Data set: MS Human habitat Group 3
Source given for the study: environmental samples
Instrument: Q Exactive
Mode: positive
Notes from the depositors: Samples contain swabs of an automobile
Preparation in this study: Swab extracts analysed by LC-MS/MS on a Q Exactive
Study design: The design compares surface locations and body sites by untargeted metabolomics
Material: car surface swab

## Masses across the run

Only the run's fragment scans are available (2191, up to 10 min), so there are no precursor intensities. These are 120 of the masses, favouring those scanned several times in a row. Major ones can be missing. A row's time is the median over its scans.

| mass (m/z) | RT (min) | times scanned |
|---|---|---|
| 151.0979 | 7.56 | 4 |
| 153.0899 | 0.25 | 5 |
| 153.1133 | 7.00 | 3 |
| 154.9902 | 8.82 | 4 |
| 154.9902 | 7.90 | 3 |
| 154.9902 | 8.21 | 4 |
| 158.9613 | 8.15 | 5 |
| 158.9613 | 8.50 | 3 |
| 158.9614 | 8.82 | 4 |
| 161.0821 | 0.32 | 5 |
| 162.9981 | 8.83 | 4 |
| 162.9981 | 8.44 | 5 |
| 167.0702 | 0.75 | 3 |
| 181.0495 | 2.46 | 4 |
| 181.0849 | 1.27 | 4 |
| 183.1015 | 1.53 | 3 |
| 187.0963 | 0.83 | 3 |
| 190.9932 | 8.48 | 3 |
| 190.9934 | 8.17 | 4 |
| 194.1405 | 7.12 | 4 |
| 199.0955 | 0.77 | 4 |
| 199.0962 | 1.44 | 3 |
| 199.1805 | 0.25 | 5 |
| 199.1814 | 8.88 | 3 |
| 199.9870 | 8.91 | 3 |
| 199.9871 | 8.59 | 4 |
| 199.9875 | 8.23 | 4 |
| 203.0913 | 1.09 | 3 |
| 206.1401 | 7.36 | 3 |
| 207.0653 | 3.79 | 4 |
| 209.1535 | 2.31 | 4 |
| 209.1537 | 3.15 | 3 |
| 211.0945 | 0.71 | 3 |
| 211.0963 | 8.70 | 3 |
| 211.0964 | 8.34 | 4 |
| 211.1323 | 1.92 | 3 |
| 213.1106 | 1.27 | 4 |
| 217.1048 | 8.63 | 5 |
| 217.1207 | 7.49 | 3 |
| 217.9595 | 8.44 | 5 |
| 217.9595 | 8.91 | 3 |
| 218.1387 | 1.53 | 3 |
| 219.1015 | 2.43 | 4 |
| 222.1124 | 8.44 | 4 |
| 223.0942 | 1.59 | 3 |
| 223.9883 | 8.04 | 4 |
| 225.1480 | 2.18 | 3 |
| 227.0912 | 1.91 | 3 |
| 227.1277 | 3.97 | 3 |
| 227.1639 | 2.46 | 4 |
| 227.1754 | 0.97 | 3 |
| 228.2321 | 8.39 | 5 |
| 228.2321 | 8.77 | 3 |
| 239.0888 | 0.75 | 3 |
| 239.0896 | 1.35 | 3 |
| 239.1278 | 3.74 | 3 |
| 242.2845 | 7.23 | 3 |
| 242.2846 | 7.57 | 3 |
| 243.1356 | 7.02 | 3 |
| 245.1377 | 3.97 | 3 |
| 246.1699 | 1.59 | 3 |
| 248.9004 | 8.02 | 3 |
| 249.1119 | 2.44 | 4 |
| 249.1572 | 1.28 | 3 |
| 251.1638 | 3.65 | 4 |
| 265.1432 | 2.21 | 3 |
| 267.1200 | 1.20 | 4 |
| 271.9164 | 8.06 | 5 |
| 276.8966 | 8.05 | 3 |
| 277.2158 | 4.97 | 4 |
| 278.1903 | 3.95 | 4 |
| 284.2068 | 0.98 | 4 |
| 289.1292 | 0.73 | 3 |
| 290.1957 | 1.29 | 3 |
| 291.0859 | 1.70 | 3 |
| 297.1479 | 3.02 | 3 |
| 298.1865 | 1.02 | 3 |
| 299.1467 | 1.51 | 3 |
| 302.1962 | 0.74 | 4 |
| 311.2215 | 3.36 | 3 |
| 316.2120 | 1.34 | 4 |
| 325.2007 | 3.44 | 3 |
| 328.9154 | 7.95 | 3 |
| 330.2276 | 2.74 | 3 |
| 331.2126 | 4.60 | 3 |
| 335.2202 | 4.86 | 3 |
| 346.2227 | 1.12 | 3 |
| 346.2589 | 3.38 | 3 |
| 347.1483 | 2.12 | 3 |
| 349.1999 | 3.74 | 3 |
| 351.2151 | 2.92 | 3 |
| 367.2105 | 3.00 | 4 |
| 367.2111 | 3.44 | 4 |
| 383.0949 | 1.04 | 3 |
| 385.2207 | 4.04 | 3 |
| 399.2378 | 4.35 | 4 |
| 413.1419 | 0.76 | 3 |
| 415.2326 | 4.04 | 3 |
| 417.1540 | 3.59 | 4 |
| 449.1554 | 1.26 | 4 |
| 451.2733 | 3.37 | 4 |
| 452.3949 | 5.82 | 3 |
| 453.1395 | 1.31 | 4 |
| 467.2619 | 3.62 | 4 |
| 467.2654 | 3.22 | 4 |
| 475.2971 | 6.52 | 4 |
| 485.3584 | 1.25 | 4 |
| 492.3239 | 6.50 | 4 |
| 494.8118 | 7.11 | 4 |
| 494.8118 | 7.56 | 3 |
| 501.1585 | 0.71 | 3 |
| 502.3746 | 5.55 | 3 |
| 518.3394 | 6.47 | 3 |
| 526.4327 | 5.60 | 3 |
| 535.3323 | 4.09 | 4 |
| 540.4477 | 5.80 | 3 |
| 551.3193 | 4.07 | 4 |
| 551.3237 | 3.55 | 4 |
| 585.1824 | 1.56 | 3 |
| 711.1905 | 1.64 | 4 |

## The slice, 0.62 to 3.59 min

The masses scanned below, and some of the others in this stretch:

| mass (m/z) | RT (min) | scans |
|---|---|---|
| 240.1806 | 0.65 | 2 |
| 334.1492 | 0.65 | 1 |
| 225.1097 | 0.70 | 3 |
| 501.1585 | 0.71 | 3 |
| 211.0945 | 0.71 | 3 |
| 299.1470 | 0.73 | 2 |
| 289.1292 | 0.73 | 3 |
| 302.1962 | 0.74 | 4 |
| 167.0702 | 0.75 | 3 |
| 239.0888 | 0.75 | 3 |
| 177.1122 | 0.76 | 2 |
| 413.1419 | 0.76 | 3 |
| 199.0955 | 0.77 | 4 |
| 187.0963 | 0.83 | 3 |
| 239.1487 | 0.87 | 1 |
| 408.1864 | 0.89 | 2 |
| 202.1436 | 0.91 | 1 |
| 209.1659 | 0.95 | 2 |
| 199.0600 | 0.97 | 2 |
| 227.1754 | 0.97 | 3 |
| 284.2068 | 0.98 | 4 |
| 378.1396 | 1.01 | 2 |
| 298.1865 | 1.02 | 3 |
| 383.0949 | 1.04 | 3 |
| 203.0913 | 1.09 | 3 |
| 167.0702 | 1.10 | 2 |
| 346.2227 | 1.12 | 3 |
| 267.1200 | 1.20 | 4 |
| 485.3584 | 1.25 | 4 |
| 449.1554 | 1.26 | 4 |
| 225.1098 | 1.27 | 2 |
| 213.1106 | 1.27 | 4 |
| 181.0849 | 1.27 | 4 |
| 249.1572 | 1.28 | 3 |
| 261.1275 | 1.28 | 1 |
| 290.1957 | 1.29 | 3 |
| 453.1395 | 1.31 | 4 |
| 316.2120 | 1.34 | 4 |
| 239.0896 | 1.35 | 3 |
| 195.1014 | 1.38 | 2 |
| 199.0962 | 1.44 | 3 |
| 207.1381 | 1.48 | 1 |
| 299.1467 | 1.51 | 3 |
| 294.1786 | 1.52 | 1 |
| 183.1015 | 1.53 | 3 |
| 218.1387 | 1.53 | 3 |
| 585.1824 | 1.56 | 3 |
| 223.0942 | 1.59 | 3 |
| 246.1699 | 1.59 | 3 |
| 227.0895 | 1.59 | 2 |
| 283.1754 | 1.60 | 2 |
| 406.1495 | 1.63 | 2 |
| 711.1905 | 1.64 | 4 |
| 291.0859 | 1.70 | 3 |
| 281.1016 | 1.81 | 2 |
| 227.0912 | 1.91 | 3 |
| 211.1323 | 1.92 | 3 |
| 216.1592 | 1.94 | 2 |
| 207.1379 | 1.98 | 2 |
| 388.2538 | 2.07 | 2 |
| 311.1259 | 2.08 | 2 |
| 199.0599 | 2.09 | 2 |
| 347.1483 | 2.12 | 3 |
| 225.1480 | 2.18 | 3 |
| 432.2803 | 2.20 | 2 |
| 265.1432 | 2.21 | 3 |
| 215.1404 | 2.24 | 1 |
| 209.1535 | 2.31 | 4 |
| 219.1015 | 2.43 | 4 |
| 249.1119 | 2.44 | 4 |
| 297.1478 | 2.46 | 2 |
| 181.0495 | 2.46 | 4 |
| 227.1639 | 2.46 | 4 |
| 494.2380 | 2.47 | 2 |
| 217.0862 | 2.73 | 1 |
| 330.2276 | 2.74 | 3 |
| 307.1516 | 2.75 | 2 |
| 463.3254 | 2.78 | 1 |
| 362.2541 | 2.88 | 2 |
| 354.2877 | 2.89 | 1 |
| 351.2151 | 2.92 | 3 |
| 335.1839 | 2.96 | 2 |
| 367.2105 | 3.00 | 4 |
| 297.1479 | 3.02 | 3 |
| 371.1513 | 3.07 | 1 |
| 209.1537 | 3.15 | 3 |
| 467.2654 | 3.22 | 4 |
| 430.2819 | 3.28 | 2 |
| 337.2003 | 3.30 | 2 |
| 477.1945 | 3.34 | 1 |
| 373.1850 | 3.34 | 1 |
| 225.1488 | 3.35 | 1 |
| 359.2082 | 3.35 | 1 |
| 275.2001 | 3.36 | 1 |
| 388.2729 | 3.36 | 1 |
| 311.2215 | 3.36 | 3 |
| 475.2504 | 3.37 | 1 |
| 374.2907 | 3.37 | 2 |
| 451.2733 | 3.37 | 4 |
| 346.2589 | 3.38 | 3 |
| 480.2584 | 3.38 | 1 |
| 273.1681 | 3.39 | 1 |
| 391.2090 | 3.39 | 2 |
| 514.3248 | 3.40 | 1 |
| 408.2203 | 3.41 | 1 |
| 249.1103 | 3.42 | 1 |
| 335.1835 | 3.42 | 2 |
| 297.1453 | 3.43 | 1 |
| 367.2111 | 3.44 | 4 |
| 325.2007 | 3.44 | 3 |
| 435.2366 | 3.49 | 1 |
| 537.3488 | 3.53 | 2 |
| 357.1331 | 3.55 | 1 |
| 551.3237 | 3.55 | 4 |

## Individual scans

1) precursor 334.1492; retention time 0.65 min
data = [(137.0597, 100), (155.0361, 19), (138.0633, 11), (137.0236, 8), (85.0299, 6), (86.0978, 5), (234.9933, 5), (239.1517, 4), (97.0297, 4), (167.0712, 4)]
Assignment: Ion C14H24NO8+, likely [M+NH4]+ of C14H20O8; structure open. A better scan would help confirm this. (p = 0.86).
Peak assignments:
  137.0236 = C7H5O3+
  137.0597 = C8H9O2+

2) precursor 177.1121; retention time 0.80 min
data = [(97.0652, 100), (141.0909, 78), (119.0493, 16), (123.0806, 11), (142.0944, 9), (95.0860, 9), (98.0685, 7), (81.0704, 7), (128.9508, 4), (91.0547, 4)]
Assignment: Ion C8H17O4+, likely [M+H]+ of C8H16O4; structure open. (p = 0.97).
Peak assignments:
  81.0704 = C6H9+
  91.0547 = C7H7+
  95.0860 = C7H11+
  97.0652 = C6H9O+
  141.0909 = C8H13O2+ (2 H2O lost)
Ranked candidates for C8H16O4 [M+H]+:
  CC(O)C1(O)CCC(O)OC1C (in silico): 0.18
  2,3-Dihydropyrenophorolic acid, CC(O)CCC(O)CCC(=O)O: 0.04
  none of these: 0.78

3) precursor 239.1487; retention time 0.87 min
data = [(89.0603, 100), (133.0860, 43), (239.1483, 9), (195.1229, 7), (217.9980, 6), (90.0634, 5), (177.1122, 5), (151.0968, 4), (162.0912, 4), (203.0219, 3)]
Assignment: Ion formula C10H23O6+; adduct and structure open. (p = 0.99). Likely class: Organooxygen compounds. May be an in-source fragment.
Peak assignments:
  89.0603 = C4H9O2+
  133.0860 = C6H13O3+
  177.1122 = C8H17O4+ (C2H6O2 lost)
  195.1229 = C8H19O5+ (C2H4O lost)
  239.1483 = precursor

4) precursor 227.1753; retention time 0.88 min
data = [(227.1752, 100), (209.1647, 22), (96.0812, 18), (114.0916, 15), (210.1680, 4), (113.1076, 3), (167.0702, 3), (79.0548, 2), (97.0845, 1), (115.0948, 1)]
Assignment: Ion formula C12H23N2O2+; adduct and structure open. (p = 0.99).
Peak assignments:
  79.0548 = C6H7+
  96.0812 = C6H10N+
  113.1076 = C6H13N2+
  114.0916 = C6H12NO+
  209.1647 = C12H21N2O+ (H2O lost)
  227.1752 = precursor

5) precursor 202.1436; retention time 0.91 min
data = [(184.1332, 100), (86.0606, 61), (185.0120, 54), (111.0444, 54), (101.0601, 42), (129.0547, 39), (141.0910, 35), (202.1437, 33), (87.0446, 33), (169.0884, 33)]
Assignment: Ion C10H20NO3+, likely [M+H]+ of C10H19NO3; structure open. (p = 0.92).
Peak assignments:
  86.0606 = C4H8NO+
  87.0446 = C4H7O2+
  101.0601 = C5H9O2+
  111.0444 = C6H7O2+
  129.0547 = C6H9O3+ (C4H11N lost)
  141.0910 = C8H13O2+ (C2H7NO lost)
  184.1332 = C10H18NO2+ (H2O lost)
  202.1437 = precursor

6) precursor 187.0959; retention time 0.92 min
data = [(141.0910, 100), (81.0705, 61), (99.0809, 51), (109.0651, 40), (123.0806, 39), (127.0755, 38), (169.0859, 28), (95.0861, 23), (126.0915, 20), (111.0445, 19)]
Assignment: Ion formula C9H15O4+; adduct and structure open. (p = 1.00).
Peak assignments:
  81.0705 = C6H9+
  95.0861 = C7H11+ (C2H4O4 lost)
  99.0809 = C6H11O+ (C3H4O3 lost)
  109.0651 = C7H9O+ (C2H6O3 lost)
  111.0445 = C6H7O2+ (C3H8O2 lost)
  127.0755 = C7H11O2+ (C2H4O2 lost)
  141.0910 = C8H13O2+ (CH2O2 lost)
  169.0859 = C9H13O3+ (H2O lost)

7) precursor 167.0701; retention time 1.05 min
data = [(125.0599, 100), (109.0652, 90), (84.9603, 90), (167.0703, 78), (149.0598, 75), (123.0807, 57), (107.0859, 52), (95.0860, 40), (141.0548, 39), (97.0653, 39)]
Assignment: Ion formula C9H11O3+; adduct and structure open. (p = 1.00).
Peak assignments:
  95.0860 = C7H11+ (C2O3 lost)
  97.0653 = C6H9O+ (C3H2O2 lost)
  109.0652 = C7H9O+ (C2H2O2 lost)
  125.0599 = C7H9O2+ (C2H2O lost)
  141.0548 = C7H9O3+ (C2H2 lost)
  149.0598 = C9H9O2+ (H2O lost)
  167.0703 = precursor

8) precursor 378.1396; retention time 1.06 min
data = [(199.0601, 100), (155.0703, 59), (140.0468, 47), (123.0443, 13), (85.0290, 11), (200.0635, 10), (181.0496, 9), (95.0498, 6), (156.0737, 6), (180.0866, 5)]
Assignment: [M+NH4]+ of C15H20O10: Glucosyringic acid, COc1cc(C(=O)O)cc(OC)c1OC1OC(CO)C(O)C(O)C1O, or an isomer much like it. (p = 0.94). Likely class: Tannins.
Peak assignments:
  85.0290 = C4H5O2+
  95.0498 = C6H7O+
  123.0443 = C7H7O2+
  140.0468 = C7H8O3+•
  155.0703 = C8H11O3+
  180.0866 = C6H14NO5+
  181.0496 = C9H9O4+
  199.0601 = C9H11O5+
Ranked candidates for C15H20O10 [M+NH4]+:
  Glucosyringic acid, COc1cc(C(=O)O)cc(OC)c1OC1OC(CO)C(O)C(O)C1O: 0.40
  Benzoic acid + 1O, 2MeO, O-Hex, COc1cc(C(=O)OC2OC(CO)C(O)C(O)C2O)cc(OC)c1O: 0.12
  none of these: 0.48

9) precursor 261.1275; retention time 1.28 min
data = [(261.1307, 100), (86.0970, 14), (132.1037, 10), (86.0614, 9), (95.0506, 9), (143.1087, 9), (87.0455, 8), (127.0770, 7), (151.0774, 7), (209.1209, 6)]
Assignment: By mass alone: 86.0970 C5H12N+.

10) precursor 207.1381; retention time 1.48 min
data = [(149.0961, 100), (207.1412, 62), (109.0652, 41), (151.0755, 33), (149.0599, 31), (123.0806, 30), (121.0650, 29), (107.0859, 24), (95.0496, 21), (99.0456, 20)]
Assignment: Candidate ion formulas, none certain: C13H19O2+, score 0.88. Under C13H19O2+: fragment formulas: 151.0755 C9H11O2+, 149.0599 C9H9O2+, 121.0650 C8H9O+, 109.0652 C7H9O+, 107.0859 C8H11+, 95.0496 C6H7O+. Mass differences fit C4H8 to 151.0755.

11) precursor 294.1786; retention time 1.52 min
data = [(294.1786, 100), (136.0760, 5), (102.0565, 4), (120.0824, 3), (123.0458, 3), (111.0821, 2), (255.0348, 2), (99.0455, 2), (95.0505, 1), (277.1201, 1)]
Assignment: Ion formula C13H25N3NaO3+; adduct and structure open. This ion alone may not settle the call.

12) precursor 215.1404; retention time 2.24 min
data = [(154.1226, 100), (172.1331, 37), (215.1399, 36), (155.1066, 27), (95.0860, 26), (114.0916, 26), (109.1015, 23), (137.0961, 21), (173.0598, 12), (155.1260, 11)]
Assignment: By mass alone: 155.1066 C9H15O2+, 154.1226 C9H16NO+, 137.0961 C9H13O+, 114.0916 C6H12NO+, 109.1015 C8H13+, 95.0860 C7H11+.

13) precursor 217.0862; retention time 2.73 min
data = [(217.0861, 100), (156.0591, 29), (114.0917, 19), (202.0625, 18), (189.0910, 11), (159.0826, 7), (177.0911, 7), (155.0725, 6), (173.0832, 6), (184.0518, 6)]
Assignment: Best ion formula, uncertain: C13H13O3+. This ion alone may not settle the call.

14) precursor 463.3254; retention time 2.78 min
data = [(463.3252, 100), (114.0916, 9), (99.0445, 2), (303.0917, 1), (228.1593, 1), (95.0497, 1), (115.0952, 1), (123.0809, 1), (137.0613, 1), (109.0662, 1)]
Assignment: By mass alone: 114.0916 C6H12NO+, 99.0445 C5H7O2+, 95.0497 C6H7O+.

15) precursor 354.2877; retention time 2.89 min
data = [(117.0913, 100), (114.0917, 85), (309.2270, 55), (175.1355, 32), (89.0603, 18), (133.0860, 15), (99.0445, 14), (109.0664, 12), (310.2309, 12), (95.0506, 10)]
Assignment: By mass alone: 133.0860 C6H13O3+, 117.0913 C6H13O2+, 114.0917 C6H12NO+, 99.0445 C5H7O2+, 89.0603 C4H9O2+.

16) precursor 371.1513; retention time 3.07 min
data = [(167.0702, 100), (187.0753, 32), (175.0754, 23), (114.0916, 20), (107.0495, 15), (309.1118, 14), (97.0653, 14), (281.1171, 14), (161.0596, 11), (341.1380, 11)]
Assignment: By mass alone: 114.0916 C6H12NO+, 107.0495 C7H7O+, 97.0653 C6H9O+.

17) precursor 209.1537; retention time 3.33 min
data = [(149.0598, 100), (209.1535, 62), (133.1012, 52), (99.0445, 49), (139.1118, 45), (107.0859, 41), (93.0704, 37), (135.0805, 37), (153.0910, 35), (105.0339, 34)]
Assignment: Ion C13H21O2+, likely [M+H]+ of C13H20O2; structure open. (p = 0.90).
Peak assignments:
  93.0704 = C7H9+
  99.0445 = C5H7O2+
  105.0339 = C7H5O+
  107.0859 = C8H11+
  133.1012 = C10H13+ (C3H8O2 lost)
  139.1118 = C9H15O+ (C4H6O lost)
  153.0910 = C9H13O2+ (C4H8 lost)
  209.1535 = precursor
Ranked candidates for C13H20O2 [M+H]+:
  hydroxy-beta-ionone, CC(=O)C=CC1=C(C)CC(O)CC1(C)C: 0.06
  CC(=O)C=CC12OC1(C)CCCC2(C)C: 0.04
  none of these: 0.90

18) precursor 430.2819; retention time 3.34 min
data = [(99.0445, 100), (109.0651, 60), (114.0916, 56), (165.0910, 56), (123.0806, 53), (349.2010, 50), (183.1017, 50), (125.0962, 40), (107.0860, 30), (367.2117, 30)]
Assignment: By mass alone: 114.0916 C6H12NO+, 109.0651 C7H9O+, 107.0860 C8H11+, 99.0445 C5H7O2+.

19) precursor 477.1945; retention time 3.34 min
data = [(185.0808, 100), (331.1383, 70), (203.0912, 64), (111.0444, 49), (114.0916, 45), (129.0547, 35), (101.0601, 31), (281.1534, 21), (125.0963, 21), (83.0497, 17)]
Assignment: [M+H]+ of C21H32O12; best candidate, uncertain: O=C(O)CCCCC(=O)OCC(COC(=O)CCCCC(=O)O)OC(=O)CCCCC(=O)O. (p = 0.66).
Peak assignments:
  83.0497 = C5H7O+
  101.0601 = C5H9O2+
  111.0444 = C6H7O2+
  129.0547 = C6H9O3+
  185.0808 = C9H13O4+
  203.0912 = C9H15O5+
  281.1534 = C19H21O2+
  331.1383 = C15H23O8+
Ranked candidates for C21H32O12 [M+H]+:
  O=C(O)CCCCC(=O)OCC(COC(=O)CCCCC(=O)O)OC(=O)CCCCC(=O)O: 0.66
  none of these: 0.34

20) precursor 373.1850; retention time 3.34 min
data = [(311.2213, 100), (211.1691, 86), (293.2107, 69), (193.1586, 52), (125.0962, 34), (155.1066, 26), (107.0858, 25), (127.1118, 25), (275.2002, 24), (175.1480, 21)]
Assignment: Ion C18H29O8+, likely [M+H]+ of C18H28O8; structure open. A better scan would help confirm this. (p = 0.77).
Peak assignments:
  107.0858 = C8H11+
  127.1118 = C8H15O+
  155.1066 = C9H15O2+
  175.1480 = C13H19+
  193.1586 = C13H21O+
  211.1691 = C13H23O2+

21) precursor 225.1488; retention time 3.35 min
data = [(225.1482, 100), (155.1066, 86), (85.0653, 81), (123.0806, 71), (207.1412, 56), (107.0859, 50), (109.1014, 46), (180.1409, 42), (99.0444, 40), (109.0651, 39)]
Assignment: Ion C13H21O3+, likely [M+H]+ of C13H20O3; structure open. (p = 0.80).
Peak assignments:
  85.0653 = C5H9O+
  99.0444 = C5H7O2+
  107.0859 = C8H11+
  109.0651 = C7H9O+
  109.1014 = C8H13+
  155.1066 = C9H15O2+ (C4H6O lost)
  225.1482 = precursor

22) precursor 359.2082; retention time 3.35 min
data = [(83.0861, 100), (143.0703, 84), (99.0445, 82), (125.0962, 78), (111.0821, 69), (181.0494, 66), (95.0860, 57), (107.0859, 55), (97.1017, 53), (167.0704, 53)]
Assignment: By mass alone: 143.0703 C7H11O3+, 107.0859 C8H11+, 99.0445 C5H7O2+, 97.1017 C7H13+, 95.0860 C7H11+, 83.0861 C6H11+.

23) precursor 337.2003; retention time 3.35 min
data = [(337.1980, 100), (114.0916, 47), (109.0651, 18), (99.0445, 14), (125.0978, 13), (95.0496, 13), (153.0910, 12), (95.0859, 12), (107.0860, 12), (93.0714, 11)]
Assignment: By mass alone: 114.0916 C6H12NO+, 109.0651 C7H9O+, 107.0860 C8H11+, 99.0445 C5H7O2+, 95.0859 C7H11+, 95.0496 C6H7O+.

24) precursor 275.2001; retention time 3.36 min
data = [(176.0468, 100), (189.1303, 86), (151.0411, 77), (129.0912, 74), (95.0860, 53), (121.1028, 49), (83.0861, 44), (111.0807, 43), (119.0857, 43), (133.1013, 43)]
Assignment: Ion formula C18H27O2+; adduct and structure open. (p = 1.00).
Peak assignments:
  83.0861 = C6H11+
  95.0860 = C7H11+
  111.0807 = C7H11O+
  119.0857 = C9H11+
  129.0912 = C7H13O2+
  133.1013 = C10H13+

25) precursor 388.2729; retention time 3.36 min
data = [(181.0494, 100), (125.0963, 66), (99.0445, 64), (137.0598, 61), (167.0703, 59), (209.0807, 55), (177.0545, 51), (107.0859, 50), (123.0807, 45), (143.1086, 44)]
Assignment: By mass alone: 107.0859 C8H11+, 99.0445 C5H7O2+.

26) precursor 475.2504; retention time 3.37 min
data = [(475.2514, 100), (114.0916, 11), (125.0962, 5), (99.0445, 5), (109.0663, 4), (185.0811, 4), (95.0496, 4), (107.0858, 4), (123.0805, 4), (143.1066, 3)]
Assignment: Ion C21H40NaO10+, likely [M+Na]+ of C21H40O10; structure open. This ion alone may not settle the call. (p = 0.78).
Peak assignments:
  95.0496 = C6H7O+
  99.0445 = C5H7O2+
  107.0858 = C8H11+
  143.1066 = C8H15O2+
  185.0811 = C9H13O4+
  475.2514 = precursor

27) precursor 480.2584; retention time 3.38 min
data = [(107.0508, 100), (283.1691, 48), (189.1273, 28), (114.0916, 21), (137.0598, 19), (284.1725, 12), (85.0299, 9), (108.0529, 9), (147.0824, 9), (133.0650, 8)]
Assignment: Ion formula C25H38NO8+; adduct and structure open. (p = 1.00).
Peak assignments:
  133.0650 = C9H9O+
  137.0598 = C8H9O2+
  189.1273 = C13H17O+
  283.1691 = C19H23O2+

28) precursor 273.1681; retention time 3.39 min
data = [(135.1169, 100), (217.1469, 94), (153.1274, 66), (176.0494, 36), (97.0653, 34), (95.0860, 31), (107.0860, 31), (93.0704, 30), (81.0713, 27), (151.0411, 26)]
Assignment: By mass alone: 153.1274 C10H17O+, 135.1169 C10H15+, 107.0860 C8H11+, 95.0860 C7H11+, 93.0704 C7H9+.

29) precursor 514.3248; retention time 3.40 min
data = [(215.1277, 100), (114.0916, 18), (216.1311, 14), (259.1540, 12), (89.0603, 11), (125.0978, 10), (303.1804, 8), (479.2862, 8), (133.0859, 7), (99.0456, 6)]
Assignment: Ion C23H48NO11+, likely [M+NH4]+ of C23H44O11; structure open. (p = 0.77).
Peak assignments:
  89.0603 = C4H9O2+
  133.0859 = C6H13O3+
  215.1277 = C11H19O4+
  259.1540 = C13H23O5+
  479.2862 = C23H43O10+ (H2O + NH3 lost)

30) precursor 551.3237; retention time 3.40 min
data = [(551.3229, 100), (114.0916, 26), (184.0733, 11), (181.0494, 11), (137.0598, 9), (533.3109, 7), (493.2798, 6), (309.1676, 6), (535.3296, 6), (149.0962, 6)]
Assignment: By mass alone: 114.0916 C6H12NO+.

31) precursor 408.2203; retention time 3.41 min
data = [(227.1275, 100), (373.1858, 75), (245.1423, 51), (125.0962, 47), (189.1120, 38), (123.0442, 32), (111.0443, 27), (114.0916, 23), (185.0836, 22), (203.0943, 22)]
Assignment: Best ion formula, uncertain: C18H34NO9+. (p = 0.78).
Peak assignments:
  111.0443 = C6H7O2+
  123.0442 = C7H7O2+
  185.0836 = C12H11NO+•
  189.1120 = C9H17O4+
  203.0943 = C12H13NO2+•
  227.1275 = C12H19O4+
  245.1423 = C15H19NO2+•
  373.1858 = C18H29O8+ (H2O + NH3 lost)

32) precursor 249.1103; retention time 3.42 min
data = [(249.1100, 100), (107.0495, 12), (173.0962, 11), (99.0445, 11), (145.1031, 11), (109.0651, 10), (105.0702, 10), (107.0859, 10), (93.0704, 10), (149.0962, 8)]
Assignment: Ion C12H18NaO4+, likely [M+Na]+ of C12H18O4; structure open. This ion alone may not settle the call. (p = 0.90).
Peak assignments:
  93.0704 = C7H9+
  99.0445 = C5H7O2+
  105.0702 = C8H9+
  107.0495 = C7H7O+
  107.0859 = C8H11+
  109.0651 = C7H9O+
  173.0962 = C12H13O+
  249.1100 = precursor

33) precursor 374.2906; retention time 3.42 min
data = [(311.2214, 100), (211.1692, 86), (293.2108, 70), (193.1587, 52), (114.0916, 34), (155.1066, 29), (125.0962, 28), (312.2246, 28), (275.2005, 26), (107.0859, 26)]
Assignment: Best ion formula, uncertain: C20H40NO5+. A better scan would help confirm this. (p = 0.69).
Peak assignments:
  107.0859 = C8H11+
  114.0916 = C6H12NO+
  155.1066 = C9H15O2+
  193.1587 = C13H21O+
  211.1692 = C13H23O2+
  275.2005 = C18H27O2+
  293.2108 = C18H29O3+
  311.2214 = C18H31O4+

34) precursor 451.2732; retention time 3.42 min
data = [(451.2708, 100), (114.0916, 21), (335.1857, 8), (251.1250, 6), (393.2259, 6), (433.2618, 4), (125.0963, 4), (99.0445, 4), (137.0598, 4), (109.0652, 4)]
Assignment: By mass alone: 114.0916 C6H12NO+, 109.0652 C7H9O+, 99.0445 C5H7O2+.

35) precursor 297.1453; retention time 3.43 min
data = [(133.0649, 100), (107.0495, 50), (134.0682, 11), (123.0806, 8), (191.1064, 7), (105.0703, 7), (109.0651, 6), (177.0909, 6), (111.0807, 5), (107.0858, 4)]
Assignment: Best ion formula, uncertain: C17H22NaO3+. This ion alone may not settle the call. (p = 0.55).
Peak assignments:
  105.0703 = C8H9+
  107.0495 = C7H7O+
  107.0858 = C8H11+
  109.0651 = C7H9O+
  111.0807 = C7H11O+
  133.0649 = C9H9O+
  177.0909 = C11H13O2+
  191.1064 = C12H15O2+

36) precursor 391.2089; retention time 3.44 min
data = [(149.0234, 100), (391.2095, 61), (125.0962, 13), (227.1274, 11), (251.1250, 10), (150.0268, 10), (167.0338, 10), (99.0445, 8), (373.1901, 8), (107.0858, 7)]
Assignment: Best ion formula, uncertain: C20H32NaO6+. A better scan would help confirm this. (p = 0.69).
Peak assignments:
  99.0445 = C5H7O2+
  107.0858 = C8H11+
  149.0234 = C8H5O3+
  167.0338 = C8H7O4+
  227.1274 = C12H19O4+
  251.1250 = C12H20NaO4+
  391.2095 = precursor

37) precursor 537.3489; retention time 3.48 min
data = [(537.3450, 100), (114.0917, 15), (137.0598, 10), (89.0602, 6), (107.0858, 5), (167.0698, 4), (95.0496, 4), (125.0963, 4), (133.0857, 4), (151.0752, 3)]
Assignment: By mass alone: 114.0917 C6H12NO+, 107.0858 C8H11+, 95.0496 C6H7O+, 89.0602 C4H9O2+.

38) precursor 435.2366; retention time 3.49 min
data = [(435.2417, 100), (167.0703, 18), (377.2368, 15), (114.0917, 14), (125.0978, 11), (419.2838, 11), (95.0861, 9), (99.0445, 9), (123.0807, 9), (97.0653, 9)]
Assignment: By mass alone: 114.0917 C6H12NO+, 99.0445 C5H7O2+, 97.0653 C6H9O+, 95.0861 C7H11+.

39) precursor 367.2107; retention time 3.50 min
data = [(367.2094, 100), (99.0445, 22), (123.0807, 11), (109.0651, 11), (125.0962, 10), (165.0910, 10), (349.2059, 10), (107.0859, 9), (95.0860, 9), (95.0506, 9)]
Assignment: Candidate ion formulas, none certain: C20H31O6+, score 0.63. Under C20H31O6+: assigned ions: 165.0910 C10H13O2+, 109.0651 C7H9O+, 107.0859 C8H11+, 99.0445 C5H7O2+, 95.0860 C7H11+.

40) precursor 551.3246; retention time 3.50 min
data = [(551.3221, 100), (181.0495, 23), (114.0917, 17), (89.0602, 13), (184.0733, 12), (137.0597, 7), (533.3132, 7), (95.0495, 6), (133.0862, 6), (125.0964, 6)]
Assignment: By mass alone: 133.0862 C6H13O3+, 114.0917 C6H12NO+, 95.0495 C6H7O+, 89.0602 C4H9O2+.

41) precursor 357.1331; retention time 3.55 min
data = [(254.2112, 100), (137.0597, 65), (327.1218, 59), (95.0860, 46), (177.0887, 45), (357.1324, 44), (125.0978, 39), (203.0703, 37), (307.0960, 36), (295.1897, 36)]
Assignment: By mass alone: 95.0860 C7H11+.

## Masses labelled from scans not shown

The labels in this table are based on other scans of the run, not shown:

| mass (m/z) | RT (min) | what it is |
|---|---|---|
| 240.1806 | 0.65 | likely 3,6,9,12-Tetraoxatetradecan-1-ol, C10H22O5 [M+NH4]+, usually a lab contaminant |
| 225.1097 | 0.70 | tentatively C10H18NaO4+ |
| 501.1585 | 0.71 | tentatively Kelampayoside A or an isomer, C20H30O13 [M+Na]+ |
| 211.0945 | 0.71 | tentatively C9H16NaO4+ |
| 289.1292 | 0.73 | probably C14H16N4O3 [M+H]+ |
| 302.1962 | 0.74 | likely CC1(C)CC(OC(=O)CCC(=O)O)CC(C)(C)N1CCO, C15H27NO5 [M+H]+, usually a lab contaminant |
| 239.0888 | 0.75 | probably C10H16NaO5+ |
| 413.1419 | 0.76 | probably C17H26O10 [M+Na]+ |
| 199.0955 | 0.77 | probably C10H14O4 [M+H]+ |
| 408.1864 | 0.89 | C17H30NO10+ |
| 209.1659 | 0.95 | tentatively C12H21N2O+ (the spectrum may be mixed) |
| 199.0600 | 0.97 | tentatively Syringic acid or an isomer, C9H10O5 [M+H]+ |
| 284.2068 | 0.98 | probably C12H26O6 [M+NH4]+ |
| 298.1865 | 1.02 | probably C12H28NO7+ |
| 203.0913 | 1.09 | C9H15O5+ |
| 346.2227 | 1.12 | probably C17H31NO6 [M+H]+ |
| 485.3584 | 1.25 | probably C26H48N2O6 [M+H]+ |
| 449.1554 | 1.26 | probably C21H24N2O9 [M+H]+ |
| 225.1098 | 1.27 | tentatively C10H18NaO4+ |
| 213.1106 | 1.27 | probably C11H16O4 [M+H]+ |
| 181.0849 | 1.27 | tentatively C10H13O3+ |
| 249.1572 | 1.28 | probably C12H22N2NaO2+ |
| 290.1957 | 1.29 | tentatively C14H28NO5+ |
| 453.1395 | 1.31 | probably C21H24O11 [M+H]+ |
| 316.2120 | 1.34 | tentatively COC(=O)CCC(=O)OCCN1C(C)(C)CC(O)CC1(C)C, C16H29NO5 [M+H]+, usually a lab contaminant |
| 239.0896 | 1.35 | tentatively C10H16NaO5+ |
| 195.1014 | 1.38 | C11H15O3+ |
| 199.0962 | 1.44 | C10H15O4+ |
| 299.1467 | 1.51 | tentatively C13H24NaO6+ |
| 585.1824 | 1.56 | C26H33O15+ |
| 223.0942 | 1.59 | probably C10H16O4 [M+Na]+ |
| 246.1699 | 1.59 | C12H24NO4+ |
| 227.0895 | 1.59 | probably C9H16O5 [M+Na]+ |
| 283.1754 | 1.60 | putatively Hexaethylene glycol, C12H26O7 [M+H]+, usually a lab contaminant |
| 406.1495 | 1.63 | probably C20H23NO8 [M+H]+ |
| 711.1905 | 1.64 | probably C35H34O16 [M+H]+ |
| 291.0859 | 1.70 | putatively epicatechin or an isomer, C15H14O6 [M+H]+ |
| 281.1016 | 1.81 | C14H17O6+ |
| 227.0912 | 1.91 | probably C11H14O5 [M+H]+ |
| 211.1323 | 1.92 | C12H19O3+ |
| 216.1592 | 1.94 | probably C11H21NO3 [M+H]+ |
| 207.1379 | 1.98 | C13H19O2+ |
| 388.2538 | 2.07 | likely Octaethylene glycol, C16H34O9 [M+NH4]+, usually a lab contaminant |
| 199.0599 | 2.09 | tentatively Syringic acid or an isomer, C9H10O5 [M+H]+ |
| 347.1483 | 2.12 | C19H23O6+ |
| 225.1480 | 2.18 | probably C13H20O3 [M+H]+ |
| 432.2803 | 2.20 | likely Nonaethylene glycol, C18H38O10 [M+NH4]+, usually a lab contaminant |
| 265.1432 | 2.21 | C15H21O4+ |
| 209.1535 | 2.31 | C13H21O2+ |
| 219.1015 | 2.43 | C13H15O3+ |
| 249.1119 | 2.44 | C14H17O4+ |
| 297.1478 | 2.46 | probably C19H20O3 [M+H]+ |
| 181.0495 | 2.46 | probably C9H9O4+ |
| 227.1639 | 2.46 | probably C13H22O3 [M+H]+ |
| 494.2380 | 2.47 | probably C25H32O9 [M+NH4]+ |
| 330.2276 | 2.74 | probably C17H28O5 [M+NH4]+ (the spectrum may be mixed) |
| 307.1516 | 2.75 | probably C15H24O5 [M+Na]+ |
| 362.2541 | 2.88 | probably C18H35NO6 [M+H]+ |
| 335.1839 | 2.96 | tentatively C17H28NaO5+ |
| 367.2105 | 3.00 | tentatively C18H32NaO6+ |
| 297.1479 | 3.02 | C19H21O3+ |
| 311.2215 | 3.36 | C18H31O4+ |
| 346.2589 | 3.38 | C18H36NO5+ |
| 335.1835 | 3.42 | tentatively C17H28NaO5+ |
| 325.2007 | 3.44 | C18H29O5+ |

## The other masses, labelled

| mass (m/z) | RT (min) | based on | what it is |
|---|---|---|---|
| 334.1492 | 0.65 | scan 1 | probably C14H20O8 [M+NH4]+ |
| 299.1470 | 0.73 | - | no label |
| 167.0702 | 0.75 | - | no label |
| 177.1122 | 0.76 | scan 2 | probably C8H16O4 [M+H]+ |
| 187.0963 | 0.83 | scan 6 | C9H15O4+ |
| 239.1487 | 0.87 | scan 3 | C10H23O6+ |
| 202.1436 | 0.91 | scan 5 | probably C10H19NO3 [M+H]+ |
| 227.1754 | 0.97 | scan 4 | C12H23N2O2+ |
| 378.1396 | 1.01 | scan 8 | Glucosyringic acid or an isomer, C15H20O10 [M+NH4]+ |
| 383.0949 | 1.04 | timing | probably [M+Na]+ of the molecule that gives 378.1396 (Glucosyringic acid or an isomer) |
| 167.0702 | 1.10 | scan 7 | C9H11O3+ |
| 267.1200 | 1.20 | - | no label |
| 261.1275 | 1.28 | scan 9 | no label |
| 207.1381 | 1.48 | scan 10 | no label |
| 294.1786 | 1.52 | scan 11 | probably C13H25N3NaO3+ |
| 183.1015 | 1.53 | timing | probably [M+H-H2O]+ of the molecule that gives 223.0942 (C10H16O4) |
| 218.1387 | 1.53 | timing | probably [M+NH4]+ of the molecule that gives 223.0942 (C10H16O4) |
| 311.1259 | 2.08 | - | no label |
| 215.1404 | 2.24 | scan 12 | no label |
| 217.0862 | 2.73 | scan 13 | tentatively C13H13O3+ |
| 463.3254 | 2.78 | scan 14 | no label |
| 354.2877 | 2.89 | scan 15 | no label |
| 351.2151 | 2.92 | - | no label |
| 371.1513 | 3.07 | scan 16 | no label |
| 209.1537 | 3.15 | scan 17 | probably C13H20O2 [M+H]+ |
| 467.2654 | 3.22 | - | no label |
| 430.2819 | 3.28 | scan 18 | no label |
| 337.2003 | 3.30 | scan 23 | no label |
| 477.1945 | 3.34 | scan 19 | tentatively O=C(O)CCCCC(=O)OCC(COC(=O)CCCCC(=O)O)OC(=O)CCCCC(=O)O, C21H32O12 [M+H]+, usually a lab contaminant |
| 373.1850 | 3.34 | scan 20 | probably C18H28O8 [M+H]+ |
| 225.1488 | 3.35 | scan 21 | probably C13H20O3 [M+H]+ |
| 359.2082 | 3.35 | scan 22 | no label |
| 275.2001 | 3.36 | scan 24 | C18H27O2+ |
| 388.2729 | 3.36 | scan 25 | no label |
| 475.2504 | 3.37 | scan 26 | probably C21H40O10 [M+Na]+ |
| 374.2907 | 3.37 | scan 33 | tentatively C20H40NO5+ |
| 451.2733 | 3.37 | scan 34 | no label |
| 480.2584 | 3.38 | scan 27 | C25H38NO8+ |
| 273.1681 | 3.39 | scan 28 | no label |
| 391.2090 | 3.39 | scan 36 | tentatively C20H32NaO6+ |
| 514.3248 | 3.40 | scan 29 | probably C23H44O11 [M+NH4]+ |
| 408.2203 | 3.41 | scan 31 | tentatively C18H34NO9+ |
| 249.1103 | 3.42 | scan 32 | probably C12H18O4 [M+Na]+ |
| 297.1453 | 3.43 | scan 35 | tentatively C17H22NaO3+ |
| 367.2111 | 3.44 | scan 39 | no label |
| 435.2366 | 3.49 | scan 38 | no label |
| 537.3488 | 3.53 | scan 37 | no label |
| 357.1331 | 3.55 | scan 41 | no label |
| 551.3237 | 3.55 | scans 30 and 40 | no label |

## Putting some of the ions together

- At 1.01 min, 2 masses probably come from one molecule, Glucosyringic acid or an isomer (C15H20O10): 378.1396 [M+NH4]+ and 383.0949 [M+Na]+.
- At 1.59 min, 3 masses probably come from one molecule, C10H16O4: 223.0942 [M+Na]+, 218.1387 [M+NH4]+ and 183.1015 [M+H-H2O]+.